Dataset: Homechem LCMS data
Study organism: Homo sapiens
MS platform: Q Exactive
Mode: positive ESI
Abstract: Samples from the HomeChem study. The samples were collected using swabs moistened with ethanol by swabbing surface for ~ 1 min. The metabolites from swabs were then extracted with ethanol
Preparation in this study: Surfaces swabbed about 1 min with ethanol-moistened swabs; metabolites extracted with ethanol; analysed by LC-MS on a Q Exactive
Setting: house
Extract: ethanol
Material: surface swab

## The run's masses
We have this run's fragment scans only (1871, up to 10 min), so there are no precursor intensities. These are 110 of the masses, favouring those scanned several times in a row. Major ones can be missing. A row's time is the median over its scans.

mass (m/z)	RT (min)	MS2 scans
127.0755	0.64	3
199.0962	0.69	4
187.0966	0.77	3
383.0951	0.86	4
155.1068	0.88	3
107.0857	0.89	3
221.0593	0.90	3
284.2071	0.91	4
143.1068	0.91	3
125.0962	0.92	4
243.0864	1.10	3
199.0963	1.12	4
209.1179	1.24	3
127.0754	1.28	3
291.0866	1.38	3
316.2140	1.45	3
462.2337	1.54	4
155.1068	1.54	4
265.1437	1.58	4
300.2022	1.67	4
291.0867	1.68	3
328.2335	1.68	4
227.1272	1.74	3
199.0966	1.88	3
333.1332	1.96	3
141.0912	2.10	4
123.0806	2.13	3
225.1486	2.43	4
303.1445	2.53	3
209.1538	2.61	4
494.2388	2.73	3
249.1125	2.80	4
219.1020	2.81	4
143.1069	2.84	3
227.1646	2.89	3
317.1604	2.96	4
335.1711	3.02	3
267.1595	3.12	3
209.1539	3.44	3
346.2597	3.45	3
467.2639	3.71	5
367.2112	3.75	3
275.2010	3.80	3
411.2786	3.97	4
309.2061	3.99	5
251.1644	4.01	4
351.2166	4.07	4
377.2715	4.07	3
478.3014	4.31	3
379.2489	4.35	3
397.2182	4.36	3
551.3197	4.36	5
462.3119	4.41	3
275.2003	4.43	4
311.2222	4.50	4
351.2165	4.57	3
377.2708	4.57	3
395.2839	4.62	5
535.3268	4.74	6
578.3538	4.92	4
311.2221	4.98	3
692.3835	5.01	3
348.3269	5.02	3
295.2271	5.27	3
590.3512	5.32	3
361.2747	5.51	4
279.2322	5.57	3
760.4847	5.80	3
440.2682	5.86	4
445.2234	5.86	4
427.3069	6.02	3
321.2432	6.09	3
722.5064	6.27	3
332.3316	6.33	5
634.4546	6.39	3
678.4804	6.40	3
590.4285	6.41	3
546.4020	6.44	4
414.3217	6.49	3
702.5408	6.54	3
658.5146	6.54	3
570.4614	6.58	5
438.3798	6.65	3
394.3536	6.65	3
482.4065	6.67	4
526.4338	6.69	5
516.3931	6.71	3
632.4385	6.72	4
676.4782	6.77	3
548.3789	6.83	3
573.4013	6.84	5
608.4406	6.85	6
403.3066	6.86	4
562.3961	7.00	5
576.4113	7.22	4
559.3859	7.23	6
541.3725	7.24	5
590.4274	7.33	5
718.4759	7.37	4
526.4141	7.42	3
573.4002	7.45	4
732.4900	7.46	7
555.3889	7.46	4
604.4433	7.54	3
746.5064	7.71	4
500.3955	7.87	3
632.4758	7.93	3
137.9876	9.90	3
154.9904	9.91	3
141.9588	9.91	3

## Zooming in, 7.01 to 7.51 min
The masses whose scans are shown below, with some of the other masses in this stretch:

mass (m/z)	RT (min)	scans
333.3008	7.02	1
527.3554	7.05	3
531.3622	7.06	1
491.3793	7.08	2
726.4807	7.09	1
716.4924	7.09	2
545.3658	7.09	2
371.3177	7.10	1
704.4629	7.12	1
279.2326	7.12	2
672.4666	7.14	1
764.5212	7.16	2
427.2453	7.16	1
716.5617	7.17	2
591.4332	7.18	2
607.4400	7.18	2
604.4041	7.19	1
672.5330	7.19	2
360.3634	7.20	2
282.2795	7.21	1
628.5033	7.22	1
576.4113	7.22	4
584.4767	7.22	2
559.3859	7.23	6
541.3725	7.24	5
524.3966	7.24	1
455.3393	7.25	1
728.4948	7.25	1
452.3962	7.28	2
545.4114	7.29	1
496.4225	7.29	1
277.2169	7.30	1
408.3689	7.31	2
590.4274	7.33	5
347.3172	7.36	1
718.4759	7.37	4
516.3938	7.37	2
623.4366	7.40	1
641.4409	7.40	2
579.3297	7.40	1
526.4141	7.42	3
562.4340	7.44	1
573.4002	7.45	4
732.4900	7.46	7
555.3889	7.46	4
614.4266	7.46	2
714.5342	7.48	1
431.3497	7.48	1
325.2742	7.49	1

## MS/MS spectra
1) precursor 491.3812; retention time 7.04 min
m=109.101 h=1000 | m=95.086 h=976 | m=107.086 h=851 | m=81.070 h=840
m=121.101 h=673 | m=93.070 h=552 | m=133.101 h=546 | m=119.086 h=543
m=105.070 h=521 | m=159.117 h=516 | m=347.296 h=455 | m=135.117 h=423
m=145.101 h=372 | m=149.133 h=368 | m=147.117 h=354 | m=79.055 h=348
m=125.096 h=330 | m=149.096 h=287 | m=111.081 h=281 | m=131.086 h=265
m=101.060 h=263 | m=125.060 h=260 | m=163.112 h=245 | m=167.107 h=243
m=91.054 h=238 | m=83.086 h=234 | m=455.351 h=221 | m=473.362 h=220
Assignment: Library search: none. Tentative formulas, best first: C24H51N4O6+ 0.34. Fragments with one fitting formula: 167.107 C10H15O2+, 163.112 C11H15O+, 159.117 C12H15+, 149.133 C11H17+, 147.117 C11H15+, 145.101 C11H13+, 135.117 C10H15+, 131.086 C10H11+, 125.060 C7H9O2+, 119.086 C9H11+, 111.081 C7H11O+, 109.101 C8H13+, 107.086 C8H11+, 105.070 C8H9+, 101.060 C5H9O2+, 95.086 C7H11+, 93.070 C7H9+, 91.054 C7H7+, 83.086 C6H11+, 81.070 C6H9+, 79.055 C6H7+. Often a marker: 91.054 (benzyl or tropylium); isomers are possible.

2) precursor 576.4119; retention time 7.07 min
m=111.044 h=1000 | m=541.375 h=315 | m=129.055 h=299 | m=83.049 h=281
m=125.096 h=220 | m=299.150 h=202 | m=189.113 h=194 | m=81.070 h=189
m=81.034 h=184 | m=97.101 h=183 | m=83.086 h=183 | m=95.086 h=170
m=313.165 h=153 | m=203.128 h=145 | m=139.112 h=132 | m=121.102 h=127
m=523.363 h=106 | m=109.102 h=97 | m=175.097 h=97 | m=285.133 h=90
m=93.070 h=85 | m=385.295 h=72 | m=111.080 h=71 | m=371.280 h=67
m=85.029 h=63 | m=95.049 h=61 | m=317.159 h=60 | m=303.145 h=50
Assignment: Ion C30H58NO9+, likely [M+NH4]+ of C30H54O9; structure open. (p = 0.96).
Assigned peaks: m/z 81.034 C5H5O+ | m/z 81.070 C6H9+ | m/z 83.049 C5H7O+ | m/z 83.086 C6H11+ | m/z 85.029 C4H5O2+ | m/z 93.070 C7H9+ | m/z 95.049 C6H7O+ | m/z 95.086 C7H11+ | m/z 97.101 C7H13+ | m/z 109.102 C8H13+ | m/z 111.044 C6H7O2+ | m/z 111.080 C7H11O+ | m/z 129.055 C6H9O3+ | m/z 139.112 C9H15O+ | m/z 175.097 C8H15O4+ | m/z 189.113 C9H17O4+ | m/z 203.128 C10H19O4+ | m/z 285.133 C14H21O6+ | m/z 299.150 C15H23O6+ | m/z 303.145 C14H23O7+ | m/z 313.165 C16H25O6+ | m/z 317.159 C15H25O7+ | m/z 371.280 C21H39O5+ | m/z 385.295 C22H41O5+ | m/z 523.363 C30H51O7+ (loss of 2 H2O + NH3) | m/z 541.375 C30H53O8+ (loss of H2O + NH3)

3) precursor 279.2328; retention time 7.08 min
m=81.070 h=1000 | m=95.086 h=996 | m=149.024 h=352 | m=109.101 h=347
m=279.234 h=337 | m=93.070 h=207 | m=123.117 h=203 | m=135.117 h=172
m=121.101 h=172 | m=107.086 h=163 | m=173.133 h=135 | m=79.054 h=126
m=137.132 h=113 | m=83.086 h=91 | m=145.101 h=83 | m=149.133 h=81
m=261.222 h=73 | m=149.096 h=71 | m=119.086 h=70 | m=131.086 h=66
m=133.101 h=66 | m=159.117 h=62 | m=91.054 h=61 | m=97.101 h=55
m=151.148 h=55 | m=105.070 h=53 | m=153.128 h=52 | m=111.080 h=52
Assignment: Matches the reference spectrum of FA 18:3: C18H30O2, ion [M+H]+.
Assigned peaks: m/z 79.054 C6H7+ | m/z 81.070 C6H9+ | m/z 83.086 C6H11+ | m/z 93.070 C7H9+ | m/z 95.086 C7H11+ | m/z 97.101 C7H13+ | m/z 105.070 C8H9+ | m/z 107.086 C8H11+ | m/z 109.101 C8H13+ | m/z 119.086 C9H11+ | m/z 123.117 C9H15+ | m/z 131.086 C10H11+ | m/z 135.117 C10H15+ | m/z 137.132 C10H17+ | m/z 145.101 C11H13+ | m/z 149.133 C11H17+ | m/z 151.148 C11H19+ | m/z 261.222 C18H29O+ (loss of H2O) | m/z 279.234 C18H31O2+ (precursor)

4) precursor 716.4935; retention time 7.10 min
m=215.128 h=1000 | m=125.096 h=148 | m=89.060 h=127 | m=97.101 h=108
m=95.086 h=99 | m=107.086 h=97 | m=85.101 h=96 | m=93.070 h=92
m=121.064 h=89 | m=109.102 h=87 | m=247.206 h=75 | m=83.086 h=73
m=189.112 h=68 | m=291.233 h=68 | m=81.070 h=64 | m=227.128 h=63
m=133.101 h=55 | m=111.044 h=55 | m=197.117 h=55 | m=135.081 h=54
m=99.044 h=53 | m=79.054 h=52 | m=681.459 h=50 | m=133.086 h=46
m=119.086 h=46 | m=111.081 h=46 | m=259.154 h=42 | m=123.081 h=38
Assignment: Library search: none. Tentative formulas, best first: C38H70NO11+ 0.08. Fragments with one fitting formula: 111.044 C6H7O2+, 109.102 C8H13+, 107.086 C8H11+, 99.044 C5H7O2+, 97.101 C7H13+, 95.086 C7H11+, 93.070 C7H9+, 89.060 C4H9O2+, 85.101 C6H13+, 83.086 C6H11+, 81.070 C6H9+, 79.054 C6H7+.

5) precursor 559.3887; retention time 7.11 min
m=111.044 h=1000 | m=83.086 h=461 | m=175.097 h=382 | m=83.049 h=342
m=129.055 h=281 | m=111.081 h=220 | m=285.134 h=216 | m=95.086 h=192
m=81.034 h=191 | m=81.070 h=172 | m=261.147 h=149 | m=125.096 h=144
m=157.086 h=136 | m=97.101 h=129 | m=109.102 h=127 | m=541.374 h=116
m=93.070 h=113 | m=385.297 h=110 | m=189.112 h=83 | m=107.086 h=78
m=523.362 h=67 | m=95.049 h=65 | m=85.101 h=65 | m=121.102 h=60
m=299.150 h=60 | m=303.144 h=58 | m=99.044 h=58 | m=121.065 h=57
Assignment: Elutes with scan 2, and together they fit one molecule, C30H54O9, as [M+NH4]+ there and [M+H]+ here. Going by this scan only: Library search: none. No formula scored well. Fragments with one fitting formula: 157.086 C8H13O3+, 129.055 C6H9O3+, 121.065 C8H9O+, 111.081 C7H11O+, 111.044 C6H7O2+, 109.102 C8H13+, 107.086 C8H11+, 99.044 C5H7O2+, 97.101 C7H13+, 95.086 C7H11+, 95.049 C6H7O+, 93.070 C7H9+, 85.101 C6H13+, 83.086 C6H11+, 83.049 C5H7O+, 81.070 C6H9+, 81.034 C5H5O+.

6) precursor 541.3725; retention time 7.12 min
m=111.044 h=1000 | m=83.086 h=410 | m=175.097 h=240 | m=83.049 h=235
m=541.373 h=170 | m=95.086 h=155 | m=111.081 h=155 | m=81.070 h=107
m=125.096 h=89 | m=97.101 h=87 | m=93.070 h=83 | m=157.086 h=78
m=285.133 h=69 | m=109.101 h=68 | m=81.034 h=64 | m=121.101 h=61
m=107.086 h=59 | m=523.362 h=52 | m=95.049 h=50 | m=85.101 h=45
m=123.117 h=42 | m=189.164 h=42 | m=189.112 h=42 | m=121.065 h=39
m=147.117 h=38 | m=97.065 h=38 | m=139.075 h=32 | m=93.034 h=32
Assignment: Appears at about the same time as scan 2, and the two masses fit one molecule, C30H54O9, as [M+NH4]+ there and [M+H-H2O]+ here. The ion is then C30H53O8+.
Assigned peaks: m/z 81.034 C5H5O+ | m/z 81.070 C6H9+ | m/z 83.049 C5H7O+ | m/z 83.086 C6H11+ | m/z 85.101 C6H13+ | m/z 93.070 C7H9+ | m/z 95.049 C6H7O+ | m/z 95.086 C7H11+ | m/z 97.101 C7H13+ | m/z 107.086 C8H11+ | m/z 109.101 C8H13+ | m/z 111.044 C6H7O2+ | m/z 111.081 C7H11O+ | m/z 123.117 C9H15+ | m/z 157.086 C8H13O3+ | m/z 175.097 C8H15O4+ | m/z 189.112 C9H17O4+ | m/z 189.164 C14H21+ | m/z 285.133 C14H21O6+ | m/z 541.373 C30H53O8+ (precursor)

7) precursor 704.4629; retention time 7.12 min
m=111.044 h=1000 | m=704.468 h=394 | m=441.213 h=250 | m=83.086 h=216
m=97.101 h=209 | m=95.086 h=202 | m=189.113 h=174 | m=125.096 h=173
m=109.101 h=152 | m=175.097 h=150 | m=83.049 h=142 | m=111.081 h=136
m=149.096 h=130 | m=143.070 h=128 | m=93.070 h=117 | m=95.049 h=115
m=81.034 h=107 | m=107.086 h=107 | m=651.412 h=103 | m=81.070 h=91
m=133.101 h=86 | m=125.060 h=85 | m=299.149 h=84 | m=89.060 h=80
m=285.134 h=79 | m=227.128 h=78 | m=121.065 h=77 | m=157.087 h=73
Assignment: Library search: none. No formula scored well. Fragments with one fitting formula: 143.070 C7H11O3+, 125.060 C7H9O2+, 121.065 C8H9O+, 111.081 C7H11O+, 111.044 C6H7O2+, 109.101 C8H13+, 107.086 C8H11+, 97.101 C7H13+, 95.086 C7H11+, 95.049 C6H7O+, 93.070 C7H9+, 89.060 C4H9O2+, 83.086 C6H11+, 83.049 C5H7O+, 81.070 C6H9+, 81.034 C5H5O+.

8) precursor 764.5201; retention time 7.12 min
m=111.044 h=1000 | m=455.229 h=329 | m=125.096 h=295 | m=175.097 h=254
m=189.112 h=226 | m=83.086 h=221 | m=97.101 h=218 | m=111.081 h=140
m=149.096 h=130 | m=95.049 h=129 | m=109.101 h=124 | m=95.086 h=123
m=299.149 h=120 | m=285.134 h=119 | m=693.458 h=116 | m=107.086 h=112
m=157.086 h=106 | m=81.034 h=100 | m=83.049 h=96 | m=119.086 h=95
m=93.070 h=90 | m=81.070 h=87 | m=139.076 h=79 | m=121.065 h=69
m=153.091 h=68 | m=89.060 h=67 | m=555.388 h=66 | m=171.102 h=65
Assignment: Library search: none. No formula scored well. Fragments with one fitting formula: 171.102 C9H15O3+, 157.086 C8H13O3+, 139.076 C8H11O2+, 121.065 C8H9O+, 119.086 C9H11+, 111.081 C7H11O+, 111.044 C6H7O2+, 109.101 C8H13+, 107.086 C8H11+, 97.101 C7H13+, 95.086 C7H11+, 95.049 C6H7O+, 93.070 C7H9+, 89.060 C4H9O2+, 83.086 C6H11+, 83.049 C5H7O+, 81.070 C6H9+, 81.034 C5H5O+.

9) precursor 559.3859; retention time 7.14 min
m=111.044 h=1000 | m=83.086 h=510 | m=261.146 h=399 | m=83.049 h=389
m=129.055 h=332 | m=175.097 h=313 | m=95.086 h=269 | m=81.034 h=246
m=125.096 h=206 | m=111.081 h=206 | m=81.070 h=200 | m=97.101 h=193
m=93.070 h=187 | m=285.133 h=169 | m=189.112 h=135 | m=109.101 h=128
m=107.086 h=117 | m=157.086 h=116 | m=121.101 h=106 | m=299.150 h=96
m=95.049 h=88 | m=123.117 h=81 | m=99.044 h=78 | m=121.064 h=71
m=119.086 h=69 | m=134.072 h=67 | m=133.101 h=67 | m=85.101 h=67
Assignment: Comes out with scan 2, and together they fit one molecule, C30H54O9, as [M+NH4]+ there and [M+H]+ here. So this ion is probably C30H55O9+.
Assigned peaks: m/z 81.034 C5H5O+ | m/z 81.070 C6H9+ | m/z 83.049 C5H7O+ | m/z 83.086 C6H11+ | m/z 85.101 C6H13+ | m/z 93.070 C7H9+ | m/z 95.049 C6H7O+ | m/z 95.086 C7H11+ | m/z 97.101 C7H13+ | m/z 99.044 C5H7O2+ | m/z 107.086 C8H11+ | m/z 109.101 C8H13+ | m/z 111.044 C6H7O2+ | m/z 111.081 C7H11O+ | m/z 119.086 C9H11+ | m/z 121.064 C8H9O+ | m/z 123.117 C9H15+ | m/z 129.055 C6H9O3+ | m/z 157.086 C8H13O3+ | m/z 175.097 C8H15O4+ | m/z 189.112 C9H17O4+ | m/z 285.133 C14H21O6+ | m/z 299.150 C15H23O6+

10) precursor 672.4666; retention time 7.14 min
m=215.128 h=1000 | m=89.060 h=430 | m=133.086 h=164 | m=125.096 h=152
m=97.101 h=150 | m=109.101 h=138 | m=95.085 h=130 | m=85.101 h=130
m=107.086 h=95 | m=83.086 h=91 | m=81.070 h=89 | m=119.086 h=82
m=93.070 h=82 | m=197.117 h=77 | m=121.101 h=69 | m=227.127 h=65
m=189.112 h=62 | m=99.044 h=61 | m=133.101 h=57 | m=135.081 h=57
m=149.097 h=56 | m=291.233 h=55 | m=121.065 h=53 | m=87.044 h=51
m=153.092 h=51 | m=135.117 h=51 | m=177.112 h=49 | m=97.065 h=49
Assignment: Tentative composition C36H66NO10+. Another ion of the same compound would help confirm this. (p = 0.53).
Assigned peaks: m/z 81.070 C6H9+ | m/z 83.086 C6H11+ | m/z 85.101 C6H13+ | m/z 87.044 C4H7O2+ | m/z 93.070 C7H9+ | m/z 95.085 C7H11+ | m/z 97.065 C6H9O+ | m/z 97.101 C7H13+ | m/z 99.044 C5H7O2+ | m/z 107.086 C8H11+ | m/z 109.101 C8H13+ | m/z 119.086 C9H11+ | m/z 121.065 C8H9O+ | m/z 135.117 C10H15+ | m/z 153.092 C9H13O2+ | m/z 189.112 C9H17O4+ | m/z 197.117 C11H17O3+ | m/z 215.128 C11H19O4+

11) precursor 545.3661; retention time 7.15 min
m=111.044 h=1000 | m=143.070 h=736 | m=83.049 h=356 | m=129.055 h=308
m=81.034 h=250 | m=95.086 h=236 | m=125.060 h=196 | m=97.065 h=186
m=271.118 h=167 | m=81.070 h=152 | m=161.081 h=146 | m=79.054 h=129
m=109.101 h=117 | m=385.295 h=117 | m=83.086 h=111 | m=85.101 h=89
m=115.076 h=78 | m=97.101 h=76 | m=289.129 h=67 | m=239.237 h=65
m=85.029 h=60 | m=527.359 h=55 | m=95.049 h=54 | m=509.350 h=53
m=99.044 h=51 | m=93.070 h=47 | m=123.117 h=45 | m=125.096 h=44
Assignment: Ion C27H54NaO9+, likely [M+Na]+ of C27H54O9; structure open. Another ion of the same compound would help confirm this. (p = 0.72).
Assigned peaks: m/z 79.054 C6H7+ | m/z 81.034 C5H5O+ | m/z 81.070 C6H9+ | m/z 83.049 C5H7O+ | m/z 83.086 C6H11+ | m/z 85.029 C4H5O2+ | m/z 85.101 C6H13+ | m/z 93.070 C7H9+ | m/z 95.049 C6H7O+ | m/z 95.086 C7H11+ | m/z 97.065 C6H9O+ | m/z 97.101 C7H13+ | m/z 99.044 C5H7O2+ | m/z 109.101 C8H13+ | m/z 111.044 C6H7O2+ | m/z 115.076 C6H11O2+ | m/z 123.117 C9H15+ | m/z 125.060 C7H9O2+ | m/z 129.055 C6H9O3+ | m/z 143.070 C7H11O3+ | m/z 161.081 C7H13O4+ | m/z 239.237 C16H31O+ | m/z 271.118 C13H19O6+ | m/z 289.129 C13H21O7+ | m/z 385.295 C22H41O5+

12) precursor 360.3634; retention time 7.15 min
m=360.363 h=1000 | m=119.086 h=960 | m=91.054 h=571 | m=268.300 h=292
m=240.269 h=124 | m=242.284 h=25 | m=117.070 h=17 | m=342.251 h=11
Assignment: The ion is C25H46N+. (p = 0.99).
Assigned peaks: m/z 91.054 C7H7+ | m/z 119.086 C9H11+ | m/z 240.269 C16H34N+ | m/z 268.300 C18H38N+ (loss of C7H8) | m/z 360.363 C25H46N+ (precursor)

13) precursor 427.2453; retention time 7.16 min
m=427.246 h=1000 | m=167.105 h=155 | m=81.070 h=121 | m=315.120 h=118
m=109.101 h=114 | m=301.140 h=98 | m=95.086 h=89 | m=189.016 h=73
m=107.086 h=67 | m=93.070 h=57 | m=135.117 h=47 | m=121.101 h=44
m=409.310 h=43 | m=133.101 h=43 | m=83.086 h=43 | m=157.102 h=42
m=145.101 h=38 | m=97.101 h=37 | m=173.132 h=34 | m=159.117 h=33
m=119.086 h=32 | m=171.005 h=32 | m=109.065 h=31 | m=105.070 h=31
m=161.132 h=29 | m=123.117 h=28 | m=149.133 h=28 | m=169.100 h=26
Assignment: Ion C24H36NaO5+, likely [M+Na]+ of C24H36O5; structure open. (p = 0.92).
Assigned peaks: m/z 81.070 C6H9+ | m/z 83.086 C6H11+ | m/z 93.070 C7H9+ | m/z 95.086 C7H11+ | m/z 97.101 C7H13+ | m/z 105.070 C8H9+ | m/z 107.086 C8H11+ | m/z 109.065 C7H9O+ | m/z 109.101 C8H13+ | m/z 119.086 C9H11+ | m/z 123.117 C9H15+ | m/z 135.117 C10H15+ | m/z 145.101 C11H13+ | m/z 149.133 C11H17+ | m/z 157.102 C12H13+ | m/z 159.117 C12H15+ | m/z 161.132 C12H17+ | m/z 167.105 C8H16NaO2+ | m/z 173.132 C13H17+ | m/z 189.016 C8H6NaO4+ | m/z 315.120 C16H20NaO5+ | m/z 427.246 C24H36NaO5+ (precursor)

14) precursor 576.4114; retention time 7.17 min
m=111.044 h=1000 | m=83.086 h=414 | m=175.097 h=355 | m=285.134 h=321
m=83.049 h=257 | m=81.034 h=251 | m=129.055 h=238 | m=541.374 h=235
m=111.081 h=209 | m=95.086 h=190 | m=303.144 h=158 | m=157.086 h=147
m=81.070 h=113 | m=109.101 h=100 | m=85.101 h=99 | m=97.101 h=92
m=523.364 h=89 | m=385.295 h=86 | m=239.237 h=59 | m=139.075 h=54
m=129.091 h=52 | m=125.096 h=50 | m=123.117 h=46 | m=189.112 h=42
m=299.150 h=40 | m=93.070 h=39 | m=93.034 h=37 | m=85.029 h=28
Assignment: [M+NH4]+ of C30H54O9; a weak lead is CCCCCCCCCCCCCCCCCC(=O)OC(CO)C1OCC(O)C1OC(=O)CCCCC(=O)O or something close to it. (p = 0.50).
Assigned peaks: m/z 81.034 C5H5O+ | m/z 81.070 C6H9+ | m/z 83.049 C5H7O+ | m/z 83.086 C6H11+ | m/z 85.101 C6H13+ | m/z 95.086 C7H11+ | m/z 97.101 C7H13+ | m/z 109.101 C8H13+ | m/z 111.044 C6H7O2+ | m/z 111.081 C7H11O+ | m/z 123.117 C9H15+ | m/z 129.055 C6H9O3+ | m/z 129.091 C7H13O2+ | m/z 139.075 C8H11O2+ | m/z 157.086 C8H13O3+ | m/z 175.097 C8H15O4+ | m/z 189.112 C9H17O4+ | m/z 239.237 C16H31O+ | m/z 285.134 C14H21O6+ | m/z 299.150 C15H23O6+ | m/z 303.144 C14H23O7+ | m/z 385.295 C22H41O5+ | m/z 523.364 C30H51O7+ (loss of 2 H2O + NH3) | m/z 541.374 C30H53O8+ (loss of H2O + NH3)

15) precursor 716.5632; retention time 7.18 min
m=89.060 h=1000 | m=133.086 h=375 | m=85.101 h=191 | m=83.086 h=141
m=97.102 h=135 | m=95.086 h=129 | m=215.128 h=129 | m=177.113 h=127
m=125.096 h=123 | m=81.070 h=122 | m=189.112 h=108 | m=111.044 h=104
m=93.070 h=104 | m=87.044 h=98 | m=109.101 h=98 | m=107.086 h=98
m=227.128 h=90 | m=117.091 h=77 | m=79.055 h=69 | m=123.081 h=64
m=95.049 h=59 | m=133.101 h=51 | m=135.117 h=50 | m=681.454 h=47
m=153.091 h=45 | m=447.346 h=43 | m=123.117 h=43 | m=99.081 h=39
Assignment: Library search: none. No formula scored well. Fragments with one fitting formula: 117.091 C6H13O2+, 111.044 C6H7O2+, 109.101 C8H13+, 107.086 C8H11+, 97.102 C7H13+, 95.086 C7H11+, 95.049 C6H7O+, 93.070 C7H9+, 89.060 C4H9O2+, 87.044 C4H7O2+, 85.101 C6H13+, 83.086 C6H11+, 81.070 C6H9+, 79.055 C6H7+. Often a marker: 89.060 (polyethylene glycol unit); isomers are possible.

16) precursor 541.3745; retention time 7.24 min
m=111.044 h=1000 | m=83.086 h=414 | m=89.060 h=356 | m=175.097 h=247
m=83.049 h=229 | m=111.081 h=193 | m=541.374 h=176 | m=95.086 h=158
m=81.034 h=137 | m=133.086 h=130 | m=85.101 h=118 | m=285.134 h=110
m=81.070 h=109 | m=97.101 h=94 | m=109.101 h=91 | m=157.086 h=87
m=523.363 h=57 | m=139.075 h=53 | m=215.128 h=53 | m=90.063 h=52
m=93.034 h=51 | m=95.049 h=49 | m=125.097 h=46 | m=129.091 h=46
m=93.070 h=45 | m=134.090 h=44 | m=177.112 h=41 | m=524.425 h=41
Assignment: Appears at about the same time as scan 14, and together they fit one molecule, C30H54O9, as [M+NH4]+ there and [M+H-H2O]+ here. That would make the ion C30H53O8+.
Assigned peaks: m/z 81.034 C5H5O+ | m/z 81.070 C6H9+ | m/z 83.049 C5H7O+ | m/z 83.086 C6H11+ | m/z 85.101 C6H13+ | m/z 93.034 C6H5O+ | m/z 93.070 C7H9+ | m/z 95.049 C6H7O+ | m/z 95.086 C7H11+ | m/z 97.101 C7H13+ | m/z 109.101 C8H13+ | m/z 111.044 C6H7O2+ | m/z 111.081 C7H11O+ | m/z 129.091 C7H13O2+ | m/z 139.075 C8H11O2+ | m/z 157.086 C8H13O3+ | m/z 175.097 C8H15O4+ | m/z 215.128 C11H19O4+ | m/z 285.134 C14H21O6+ | m/z 523.363 C30H51O7+ (loss of H2O) | m/z 541.374 C30H53O8+ (precursor)

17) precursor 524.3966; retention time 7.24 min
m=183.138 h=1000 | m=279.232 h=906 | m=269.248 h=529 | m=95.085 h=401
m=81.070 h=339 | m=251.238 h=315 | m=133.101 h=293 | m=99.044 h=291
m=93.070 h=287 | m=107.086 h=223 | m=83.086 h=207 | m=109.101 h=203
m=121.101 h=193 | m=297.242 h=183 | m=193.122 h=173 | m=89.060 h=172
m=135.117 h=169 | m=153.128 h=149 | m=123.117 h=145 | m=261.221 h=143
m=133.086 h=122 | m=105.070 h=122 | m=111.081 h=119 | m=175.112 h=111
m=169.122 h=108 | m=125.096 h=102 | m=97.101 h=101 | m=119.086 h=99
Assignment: Tentative composition C30H54NO6+. This scan alone may not settle the call. (p = 0.79).
Assigned peaks: m/z 81.070 C6H9+ | m/z 83.086 C6H11+ | m/z 93.070 C7H9+ | m/z 95.085 C7H11+ | m/z 97.101 C7H13+ | m/z 99.044 C5H7O2+ | m/z 105.070 C8H9+ | m/z 107.086 C8H11+ | m/z 109.101 C8H13+ | m/z 111.081 C7H11O+ | m/z 119.086 C9H11+ | m/z 123.117 C9H15+ | m/z 135.117 C10H15+ | m/z 153.128 C10H17O+ | m/z 169.122 C10H17O2+ | m/z 175.112 C12H15O+ | m/z 183.138 C11H19O2+ | m/z 193.122 C12H17O2+ | m/z 251.238 C17H31O+ | m/z 261.221 C18H29O+ | m/z 269.248 C17H33O2+ | m/z 279.232 C18H31O2+ | m/z 297.242 C18H33O3+

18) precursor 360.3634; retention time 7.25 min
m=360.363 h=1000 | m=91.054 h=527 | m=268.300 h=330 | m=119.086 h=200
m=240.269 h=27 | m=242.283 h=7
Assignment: Cetalkonium, CCCCCCCCCCCCCCCC[N+](C)(C)Cc1ccccc1 or a close isomer (C25H46N, [M]+). (p = 0.97). Likely class: Benzene and substituted derivatives.
Assigned peaks: m/z 91.054 C7H7+ | m/z 119.086 C9H11+ | m/z 240.269 C16H34N+ | m/z 268.300 C18H38N+ (loss of C7H8) | m/z 360.363 C25H46N+ (precursor)

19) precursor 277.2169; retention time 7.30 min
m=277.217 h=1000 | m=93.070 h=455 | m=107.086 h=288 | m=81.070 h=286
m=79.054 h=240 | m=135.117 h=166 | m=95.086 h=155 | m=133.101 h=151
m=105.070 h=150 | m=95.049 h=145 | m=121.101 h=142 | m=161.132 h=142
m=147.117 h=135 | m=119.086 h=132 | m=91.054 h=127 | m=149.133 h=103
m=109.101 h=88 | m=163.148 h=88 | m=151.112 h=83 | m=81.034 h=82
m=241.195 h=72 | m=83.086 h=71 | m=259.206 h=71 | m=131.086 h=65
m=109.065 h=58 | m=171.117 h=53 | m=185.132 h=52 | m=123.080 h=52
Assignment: The ion is C18H29O2+. (p = 1.00).
Assigned peaks: m/z 79.054 C6H7+ | m/z 81.034 C5H5O+ | m/z 81.070 C6H9+ | m/z 83.086 C6H11+ | m/z 91.054 C7H7+ | m/z 93.070 C7H9+ | m/z 95.049 C6H7O+ | m/z 95.086 C7H11+ | m/z 105.070 C8H9+ | m/z 107.086 C8H11+ | m/z 109.065 C7H9O+ | m/z 109.101 C8H13+ | m/z 119.086 C9H11+ | m/z 131.086 C10H11+ | m/z 135.117 C10H15+ | m/z 147.117 C11H15+ | m/z 149.133 C11H17+ | m/z 151.112 C10H15O+ | m/z 161.132 C12H17+ | m/z 163.148 C12H19+ | m/z 241.195 C18H25+ (loss of 2 H2O) | m/z 259.206 C18H27O+ (loss of H2O) | m/z 277.217 C18H29O2+ (precursor)

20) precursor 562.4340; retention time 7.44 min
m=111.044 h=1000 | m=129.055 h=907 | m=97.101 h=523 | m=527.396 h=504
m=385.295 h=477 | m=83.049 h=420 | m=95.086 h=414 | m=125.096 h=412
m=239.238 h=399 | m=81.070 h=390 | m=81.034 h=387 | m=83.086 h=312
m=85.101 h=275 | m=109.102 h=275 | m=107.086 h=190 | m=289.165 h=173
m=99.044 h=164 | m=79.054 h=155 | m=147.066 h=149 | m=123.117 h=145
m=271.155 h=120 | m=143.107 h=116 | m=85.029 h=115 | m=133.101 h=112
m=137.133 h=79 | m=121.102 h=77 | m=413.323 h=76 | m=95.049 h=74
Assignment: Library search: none. Tentative formulas, best first: C30H60NO8+ 0.35. Losses from the precursor: H2O + NH3 to 527.396. Fragments with one fitting formula: 147.066 C6H11O4+, 143.107 C8H15O2+, 137.133 C10H17+, 129.055 C6H9O3+, 123.117 C9H15+, 111.044 C6H7O2+, 109.102 C8H13+, 107.086 C8H11+, 99.044 C5H7O2+, 97.101 C7H13+, 95.086 C7H11+, 95.049 C6H7O+, 85.101 C6H13+, 85.029 C4H5O2+, 83.086 C6H11+, 83.049 C5H7O+, 81.070 C6H9+, 81.034 C5H5O+, 79.054 C6H7+.

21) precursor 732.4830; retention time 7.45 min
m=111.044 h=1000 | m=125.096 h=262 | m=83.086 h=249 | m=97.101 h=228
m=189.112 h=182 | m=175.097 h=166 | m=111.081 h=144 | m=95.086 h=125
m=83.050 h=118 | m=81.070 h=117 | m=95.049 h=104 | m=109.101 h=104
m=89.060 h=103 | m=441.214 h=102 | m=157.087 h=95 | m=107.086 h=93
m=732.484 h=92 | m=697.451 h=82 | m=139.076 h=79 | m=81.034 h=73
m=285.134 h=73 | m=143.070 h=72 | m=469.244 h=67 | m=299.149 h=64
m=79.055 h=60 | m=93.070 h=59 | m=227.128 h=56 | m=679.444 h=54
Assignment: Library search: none. Tentative formulas, best first: C38H71NO10P+ 0.74; C45H66NO7+ 0.09. The first would be C38H70NO10P as [M+H]+. Assuming C38H71NO10P+: assigned ions: 299.149 C15H23O6+, 285.134 C14H21O6+, 227.128 C12H19O4+, 189.112 C9H17O4+, 175.097 C8H15O4+, 157.087 C8H13O3+, 143.070 C7H11O3+, 139.076 C8H11O2+, 111.081 C7H11O+, 111.044 C6H7O2+, 109.101 C8H13+, 107.086 C8H11+, 97.101 C7H13+, 95.086 C7H11+, 95.049 C6H7O+, 93.070 C7H9+, 83.086 C6H11+, 83.050 C5H7O+, 81.070 C6H9+, 81.034 C5H5O+, 79.055 C6H7+.

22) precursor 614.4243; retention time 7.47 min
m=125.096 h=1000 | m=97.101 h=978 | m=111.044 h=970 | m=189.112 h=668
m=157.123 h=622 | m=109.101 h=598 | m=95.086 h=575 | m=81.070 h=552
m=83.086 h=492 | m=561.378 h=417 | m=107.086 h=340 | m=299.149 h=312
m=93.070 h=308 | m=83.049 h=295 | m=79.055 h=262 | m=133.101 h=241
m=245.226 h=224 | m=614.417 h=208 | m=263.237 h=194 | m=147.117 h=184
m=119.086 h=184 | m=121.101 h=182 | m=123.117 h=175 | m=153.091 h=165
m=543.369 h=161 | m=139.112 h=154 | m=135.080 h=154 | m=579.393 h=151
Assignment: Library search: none. Tentative formulas, best first: C37H60NO4S+ 0.09. Fragments with one fitting formula: 157.123 C9H17O2+, 153.091 C9H13O2+, 147.117 C11H15+, 139.112 C9H15O+, 123.117 C9H15+, 119.086 C9H11+, 111.044 C6H7O2+, 109.101 C8H13+, 107.086 C8H11+, 97.101 C7H13+, 95.086 C7H11+, 93.070 C7H9+, 83.086 C6H11+, 83.049 C5H7O+, 81.070 C6H9+, 79.055 C6H7+.

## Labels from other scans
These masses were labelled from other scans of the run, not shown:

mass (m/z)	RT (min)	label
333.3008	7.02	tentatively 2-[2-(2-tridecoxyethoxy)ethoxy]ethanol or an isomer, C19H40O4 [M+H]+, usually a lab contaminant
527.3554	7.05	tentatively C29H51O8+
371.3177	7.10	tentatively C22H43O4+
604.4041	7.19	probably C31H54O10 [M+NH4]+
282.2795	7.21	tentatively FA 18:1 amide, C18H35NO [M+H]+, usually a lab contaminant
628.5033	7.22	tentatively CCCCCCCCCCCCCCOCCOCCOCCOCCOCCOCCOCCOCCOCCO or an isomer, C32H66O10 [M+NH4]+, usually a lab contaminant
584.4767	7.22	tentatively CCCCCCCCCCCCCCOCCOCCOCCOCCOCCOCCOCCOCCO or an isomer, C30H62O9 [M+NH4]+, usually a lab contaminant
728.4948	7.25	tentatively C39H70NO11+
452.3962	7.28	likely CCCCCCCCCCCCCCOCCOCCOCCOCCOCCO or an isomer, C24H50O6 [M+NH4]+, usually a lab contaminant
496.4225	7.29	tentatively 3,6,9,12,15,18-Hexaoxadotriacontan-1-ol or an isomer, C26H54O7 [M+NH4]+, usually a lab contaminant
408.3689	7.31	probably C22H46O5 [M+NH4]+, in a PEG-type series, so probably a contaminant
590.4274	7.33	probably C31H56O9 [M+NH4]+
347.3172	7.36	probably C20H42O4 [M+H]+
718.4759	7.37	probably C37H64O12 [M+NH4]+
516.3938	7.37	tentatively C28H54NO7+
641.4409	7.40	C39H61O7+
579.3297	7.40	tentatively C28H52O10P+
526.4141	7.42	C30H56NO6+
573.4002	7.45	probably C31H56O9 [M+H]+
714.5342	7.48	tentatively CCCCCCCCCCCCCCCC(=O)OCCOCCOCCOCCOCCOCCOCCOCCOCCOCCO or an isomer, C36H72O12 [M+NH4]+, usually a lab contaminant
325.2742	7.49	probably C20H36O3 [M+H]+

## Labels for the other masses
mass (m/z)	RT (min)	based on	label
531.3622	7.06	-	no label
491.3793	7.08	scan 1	no label
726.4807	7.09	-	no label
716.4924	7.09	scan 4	no label
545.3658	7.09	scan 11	probably C27H54O9 [M+Na]+
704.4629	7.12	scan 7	no label
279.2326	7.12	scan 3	putatively FA 18:3, C18H30O2 [M+H]+
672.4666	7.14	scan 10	tentatively C36H66NO10+
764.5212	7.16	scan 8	no label
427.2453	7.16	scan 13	probably C24H36O5 [M+Na]+
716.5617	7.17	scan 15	no label
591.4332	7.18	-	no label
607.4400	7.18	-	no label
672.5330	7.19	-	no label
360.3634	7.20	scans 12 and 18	Cetalkonium or an isomer, C25H46N [M]+, usually a lab contaminant
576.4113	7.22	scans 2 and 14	tentatively CCCCCCCCCCCCCCCCCC(=O)OC(CO)C1OCC(O)C1OC(=O)CCCCC(=O)O or an isomer, C30H54O9 [M+NH4]+
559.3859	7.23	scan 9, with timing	probably [M+H]+ of the molecule that gives 576.4113 (C30H54O9)
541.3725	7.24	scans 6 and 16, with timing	probably [M+H-H2O]+ of the molecule that gives 576.4113 (C30H54O9)
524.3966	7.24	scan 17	tentatively C30H54NO6+
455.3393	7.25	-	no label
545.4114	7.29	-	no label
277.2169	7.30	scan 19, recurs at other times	C18H29O2+ (perhaps background, or a peak's tail)
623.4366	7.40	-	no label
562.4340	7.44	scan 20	no label
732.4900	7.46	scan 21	no label
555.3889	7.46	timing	probably [M+H-H2O]+ of the molecule that gives 573.4002 (C31H56O9)
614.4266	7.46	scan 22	no label
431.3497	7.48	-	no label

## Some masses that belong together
- At 7.22 min, 3 masses probably come from one molecule, tentatively CCCCCCCCCCCCCCCCCC(=O)OC(CO)C1OCC(O)C1OC(=O)CCCCC(=O)O or an isomer (C30H54O9): 576.4113 [M+NH4]+, 559.3859 [M+H]+ and 541.3725 [M+H-H2O]+.
- At 7.45 min, 2 masses probably come from one molecule, C31H56O9: 573.4002 [M+H]+ and 555.3889 [M+H-H2O]+.